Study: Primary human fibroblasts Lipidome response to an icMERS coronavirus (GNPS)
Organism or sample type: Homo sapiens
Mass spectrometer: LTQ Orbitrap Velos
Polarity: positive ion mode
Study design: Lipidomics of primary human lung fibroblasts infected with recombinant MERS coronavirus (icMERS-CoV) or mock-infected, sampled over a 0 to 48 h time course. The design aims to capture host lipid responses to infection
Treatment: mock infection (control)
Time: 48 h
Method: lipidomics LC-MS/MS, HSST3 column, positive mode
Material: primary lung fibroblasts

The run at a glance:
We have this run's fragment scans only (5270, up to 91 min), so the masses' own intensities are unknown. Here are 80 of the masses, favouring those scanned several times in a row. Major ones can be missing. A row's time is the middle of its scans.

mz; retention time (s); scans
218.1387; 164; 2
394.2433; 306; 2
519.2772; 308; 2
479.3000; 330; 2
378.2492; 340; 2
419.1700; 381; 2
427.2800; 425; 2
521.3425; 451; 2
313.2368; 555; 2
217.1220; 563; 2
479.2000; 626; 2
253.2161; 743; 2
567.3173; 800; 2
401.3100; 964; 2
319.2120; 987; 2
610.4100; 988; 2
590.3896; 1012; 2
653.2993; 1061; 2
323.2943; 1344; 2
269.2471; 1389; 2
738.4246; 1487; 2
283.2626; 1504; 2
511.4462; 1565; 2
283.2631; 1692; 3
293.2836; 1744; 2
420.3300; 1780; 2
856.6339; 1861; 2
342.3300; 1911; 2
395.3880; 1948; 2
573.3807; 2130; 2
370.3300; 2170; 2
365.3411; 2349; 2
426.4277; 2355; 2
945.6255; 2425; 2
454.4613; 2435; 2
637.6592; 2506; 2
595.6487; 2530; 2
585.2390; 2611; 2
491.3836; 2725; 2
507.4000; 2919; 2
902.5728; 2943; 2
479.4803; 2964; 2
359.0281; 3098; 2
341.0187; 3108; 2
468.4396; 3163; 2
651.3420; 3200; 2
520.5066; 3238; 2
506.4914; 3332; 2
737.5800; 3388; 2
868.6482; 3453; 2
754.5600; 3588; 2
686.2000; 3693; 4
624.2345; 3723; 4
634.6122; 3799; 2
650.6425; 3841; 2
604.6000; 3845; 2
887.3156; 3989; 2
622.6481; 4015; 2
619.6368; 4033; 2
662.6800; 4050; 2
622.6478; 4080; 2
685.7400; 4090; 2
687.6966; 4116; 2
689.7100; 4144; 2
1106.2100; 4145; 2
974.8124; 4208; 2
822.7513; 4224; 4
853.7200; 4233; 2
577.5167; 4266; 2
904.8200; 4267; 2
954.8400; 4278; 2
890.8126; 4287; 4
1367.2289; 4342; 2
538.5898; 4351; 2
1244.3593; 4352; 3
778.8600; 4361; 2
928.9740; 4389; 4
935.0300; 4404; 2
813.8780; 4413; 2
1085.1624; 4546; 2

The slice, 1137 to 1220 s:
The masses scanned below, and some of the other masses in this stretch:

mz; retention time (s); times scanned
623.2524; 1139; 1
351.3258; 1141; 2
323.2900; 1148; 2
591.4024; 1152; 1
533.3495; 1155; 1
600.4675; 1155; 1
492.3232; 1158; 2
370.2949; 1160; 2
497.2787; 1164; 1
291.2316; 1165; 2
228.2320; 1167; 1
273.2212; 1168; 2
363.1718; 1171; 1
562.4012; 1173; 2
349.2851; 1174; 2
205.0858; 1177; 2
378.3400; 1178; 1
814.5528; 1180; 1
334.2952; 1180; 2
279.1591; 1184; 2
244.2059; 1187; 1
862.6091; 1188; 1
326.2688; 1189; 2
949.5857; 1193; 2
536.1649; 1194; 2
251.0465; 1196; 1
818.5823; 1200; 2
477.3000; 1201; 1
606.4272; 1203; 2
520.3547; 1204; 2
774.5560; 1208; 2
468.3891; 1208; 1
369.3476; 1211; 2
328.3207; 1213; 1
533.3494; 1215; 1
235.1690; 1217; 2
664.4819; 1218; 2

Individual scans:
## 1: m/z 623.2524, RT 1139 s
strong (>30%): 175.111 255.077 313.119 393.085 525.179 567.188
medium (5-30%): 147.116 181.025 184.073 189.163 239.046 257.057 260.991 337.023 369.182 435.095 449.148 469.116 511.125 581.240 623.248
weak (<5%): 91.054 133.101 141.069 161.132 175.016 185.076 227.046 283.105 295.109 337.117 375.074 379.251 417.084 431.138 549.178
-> Losses from the precursor: C2H2O to 581.240, C4H8 to 567.188. Fragments with one fitting formula: 147.116 C11H15+. No confident formula. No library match.

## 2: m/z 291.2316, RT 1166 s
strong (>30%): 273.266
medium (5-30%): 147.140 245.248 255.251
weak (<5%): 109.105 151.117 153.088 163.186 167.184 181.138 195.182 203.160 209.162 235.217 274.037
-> Ion formula C19H31O2+; adduct and structure open. This scan alone may not settle the call. Much of the strong signal is not assigned to this ion.

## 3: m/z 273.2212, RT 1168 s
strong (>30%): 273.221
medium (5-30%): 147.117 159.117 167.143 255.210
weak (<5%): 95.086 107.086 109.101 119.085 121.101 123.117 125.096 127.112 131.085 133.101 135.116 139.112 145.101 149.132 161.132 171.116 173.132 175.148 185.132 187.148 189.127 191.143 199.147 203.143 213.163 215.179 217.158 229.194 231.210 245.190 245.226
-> Ion formula C19H29O+; adduct and structure open.
Peaks:
273.221 precursor
255.210 C19H27+
245.226 C18H29+
245.190 C17H25O+
231.210 C17H27+
229.194 C17H25+
217.158 C15H21O+
215.179 C16H23+
213.163 C16H21+
203.143 C14H19O+
199.147 C15H19+
191.143 C13H19O+
189.127 C13H17O+
187.148 C14H19+
185.132 C14H17+
175.148 C13H19+
173.132 C13H17+
171.116 C13H15+
167.143 C11H19O+
161.132 C12H17+
159.117 C12H15+
149.132 C11H17+
147.117 C11H15+
145.101 C11H13+
139.112 C9H15O+
135.116 C10H15+
133.101 C10H13+
131.085 C10H11+
127.112 C8H15O+
125.096 C8H13O+
123.117 C9H15+
121.101 C9H13+
119.085 C9H11+
109.101 C8H13+
107.086 C8H11+
95.086 C7H11+

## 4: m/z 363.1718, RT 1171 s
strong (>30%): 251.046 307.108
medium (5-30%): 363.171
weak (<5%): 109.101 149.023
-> Best ion formula, uncertain: C20H28O4P+. Likely class: Organic phosphoric acids and derivatives.
Ranked candidates for C20H27O4P [M+H]+:
bis(4-tert-butylphenyl) hydrogen phosphate, CC(C)(C)c1ccc(OP(=O)(O)Oc2ccc(C(C)(C)C)cc2)cc1 23%
bis(2-tert-butylphenyl) hydrogen phosphate, CC(C)(C)c1ccccc1OP(=O)(O)Oc1ccccc1C(C)(C)C 8%
none of these 69%
Peaks:
363.171 precursor
307.108 C16H20O4P+
251.046 C12H12O4P+

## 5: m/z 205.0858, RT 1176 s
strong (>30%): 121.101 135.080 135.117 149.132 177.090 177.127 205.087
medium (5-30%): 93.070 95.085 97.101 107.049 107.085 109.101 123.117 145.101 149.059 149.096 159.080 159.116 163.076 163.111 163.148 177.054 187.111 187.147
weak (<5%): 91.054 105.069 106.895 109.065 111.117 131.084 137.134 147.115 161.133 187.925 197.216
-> Ion formula C12H13O3+; adduct and structure open.

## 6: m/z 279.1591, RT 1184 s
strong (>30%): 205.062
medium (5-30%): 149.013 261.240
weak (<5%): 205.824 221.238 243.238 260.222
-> Ion formula C16H23O4+; adduct and structure open. This scan alone may not settle the call. Much of the strong signal is not assigned to this ion.

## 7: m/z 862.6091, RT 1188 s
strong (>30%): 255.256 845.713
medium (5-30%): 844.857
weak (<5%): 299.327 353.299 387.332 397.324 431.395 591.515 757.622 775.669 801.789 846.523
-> Best ion formula, uncertain: C42H88NO16+. This scan alone may not settle the call. Much of the strong signal is not assigned to this ion.

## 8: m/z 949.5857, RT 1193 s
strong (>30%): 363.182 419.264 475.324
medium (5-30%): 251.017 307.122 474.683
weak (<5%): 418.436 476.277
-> Best ion formula, uncertain: C56H87O8P2+. This scan alone may not settle the call.
Ranked candidates for C28H43O4P [2M+H]+:
bis(2,4-ditert-butylphenyl) hydrogen phosphate, CC(C)(C)c1ccc(OP(=O)(O)Oc2ccc(C(C)(C)C)cc2C(C)(C)C)c(C(C)(C)C)c1 29%
bis(2,6-ditert-butylphenyl) hydrogen phosphate, CC(C)(C)c1cccc(C(C)(C)C)c1OP(=O)(O)Oc1c(C(C)(C)C)cccc1C(C)(C)C 3%
none of these 68%
Peaks:
363.182 C17H33O4P2+

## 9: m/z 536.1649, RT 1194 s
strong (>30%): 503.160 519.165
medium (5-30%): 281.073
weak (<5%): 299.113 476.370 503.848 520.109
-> Reads as siloxane background ion. This scan alone may not settle the call.

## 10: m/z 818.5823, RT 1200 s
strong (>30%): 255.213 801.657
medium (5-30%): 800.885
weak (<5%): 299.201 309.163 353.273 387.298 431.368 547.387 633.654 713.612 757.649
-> Ion formula C40H84NO15+; adduct and structure open. This scan alone may not settle the call. Much of the strong signal is not assigned to this ion.

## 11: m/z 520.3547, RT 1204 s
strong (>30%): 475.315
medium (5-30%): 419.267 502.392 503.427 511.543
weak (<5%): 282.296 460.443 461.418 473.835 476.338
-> Best ion formula, uncertain: C30H51NO4P+. This scan alone may not settle the call. Much of the strong signal is not assigned to this ion.

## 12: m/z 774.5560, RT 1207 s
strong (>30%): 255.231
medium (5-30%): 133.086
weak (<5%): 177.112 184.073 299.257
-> [M+NH4]+ of C38H76O14; a weak lead is CCCCCCCCCCCCCC(=O)OCCOCCOCCOCCOCCOCCOCCOCCOCCOCCOCCOCCO or something close to it.
Ranked candidates for C38H76O14 [M+NH4]+:
CCCCCCCCCCCCCC(=O)OCCOCCOCCOCCOCCOCCOCCOCCOCCOCCOCCOCCO 33%
none of these 67%
Peaks:
255.231 C16H31O2+
133.086 C6H13O3+

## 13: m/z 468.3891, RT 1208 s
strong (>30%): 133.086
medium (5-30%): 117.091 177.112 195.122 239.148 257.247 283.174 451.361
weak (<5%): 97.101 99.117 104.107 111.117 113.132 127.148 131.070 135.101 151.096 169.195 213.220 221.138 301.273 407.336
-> [M+NH4]+ of C24H50O7; a weak lead is Hexaethylene glycol monododecyl ether, CCCCCCCCCCCCOCCOCCOCCOCCOCCOCCO or something close to it.
Ranked candidates for C24H50O7 [M+NH4]+:
Hexaethylene glycol monododecyl ether, CCCCCCCCCCCCOCCOCCOCCOCCOCCOCCO 34%
none of these 66%
Peaks:
451.361 C24H51O7+
283.174 C12H27O7+
257.247 C16H33O2+
239.148 C10H23O6+
195.122 C8H19O5+
117.091 C6H13O2+
111.117 C8H15+
97.101 C7H13+

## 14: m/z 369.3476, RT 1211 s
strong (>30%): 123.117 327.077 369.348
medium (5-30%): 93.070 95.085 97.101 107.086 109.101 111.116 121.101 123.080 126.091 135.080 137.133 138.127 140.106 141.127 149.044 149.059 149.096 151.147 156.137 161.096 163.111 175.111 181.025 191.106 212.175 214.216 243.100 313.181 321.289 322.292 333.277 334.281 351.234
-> Best ion formula, uncertain: C22H45N2O2+. Another ion of the same compound would help confirm this.

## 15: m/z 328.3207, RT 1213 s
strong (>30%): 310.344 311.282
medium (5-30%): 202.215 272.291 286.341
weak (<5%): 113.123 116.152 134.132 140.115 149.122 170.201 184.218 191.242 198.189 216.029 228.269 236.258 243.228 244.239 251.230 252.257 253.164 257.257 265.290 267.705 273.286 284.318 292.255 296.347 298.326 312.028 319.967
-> Best ion formula, uncertain: C20H42NO2+.

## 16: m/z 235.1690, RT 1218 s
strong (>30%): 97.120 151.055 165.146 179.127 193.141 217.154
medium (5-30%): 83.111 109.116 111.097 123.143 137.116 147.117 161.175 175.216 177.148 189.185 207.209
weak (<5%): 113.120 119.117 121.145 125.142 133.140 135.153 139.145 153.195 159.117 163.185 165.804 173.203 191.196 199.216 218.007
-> Ion formula C15H23O2+; adduct and structure open. This scan alone may not settle the call. Much of the strong signal is not assigned to this ion.

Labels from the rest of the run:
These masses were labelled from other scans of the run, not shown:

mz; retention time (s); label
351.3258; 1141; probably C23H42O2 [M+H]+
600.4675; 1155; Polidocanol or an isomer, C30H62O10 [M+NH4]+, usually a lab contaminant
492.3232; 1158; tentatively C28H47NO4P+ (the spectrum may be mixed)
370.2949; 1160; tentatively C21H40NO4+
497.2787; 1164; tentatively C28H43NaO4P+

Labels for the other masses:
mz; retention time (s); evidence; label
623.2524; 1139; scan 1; unknown
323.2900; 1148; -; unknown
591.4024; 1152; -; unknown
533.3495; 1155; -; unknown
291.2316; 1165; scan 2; probably C19H31O2+ (the spectrum may be mixed)
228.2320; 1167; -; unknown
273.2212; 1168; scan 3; C19H29O+
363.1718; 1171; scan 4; tentatively C20H28O4P+
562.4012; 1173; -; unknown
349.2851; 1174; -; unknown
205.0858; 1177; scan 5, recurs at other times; probably C12H13O3+ (perhaps background, or a peak's tail)
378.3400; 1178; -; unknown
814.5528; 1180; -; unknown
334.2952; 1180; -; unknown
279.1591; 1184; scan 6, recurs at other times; probably C16H23O4+ (the spectrum may be mixed) (perhaps background, or a peak's tail)
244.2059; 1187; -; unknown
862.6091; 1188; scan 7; tentatively C42H88NO16+ (the spectrum may be mixed)
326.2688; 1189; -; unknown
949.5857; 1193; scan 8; tentatively C56H87O8P2+
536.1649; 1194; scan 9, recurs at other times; probably a siloxane background ion (perhaps background, or a peak's tail)
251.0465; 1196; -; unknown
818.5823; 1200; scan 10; probably C40H84NO15+ (the spectrum may be mixed)
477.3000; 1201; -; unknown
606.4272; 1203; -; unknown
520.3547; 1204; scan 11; tentatively C30H51NO4P+ (the spectrum may be mixed)
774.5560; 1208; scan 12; tentatively CCCCCCCCCCCCCC(=O)OCCOCCOCCOCCOCCOCCOCCOCCOCCOCCOCCOCCO or an isomer, C38H76O14 [M+NH4]+, usually a lab contaminant
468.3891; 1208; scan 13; tentatively Hexaethylene glycol monododecyl ether or an isomer, C24H50O7 [M+NH4]+, usually a lab contaminant
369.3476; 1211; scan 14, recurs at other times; tentatively C22H45N2O2+ (perhaps background, or a peak's tail)
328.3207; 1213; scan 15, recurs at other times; tentatively C20H42NO2+ (perhaps background, or a peak's tail)
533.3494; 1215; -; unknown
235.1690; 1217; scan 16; probably C15H23O2+ (the spectrum may be mixed)
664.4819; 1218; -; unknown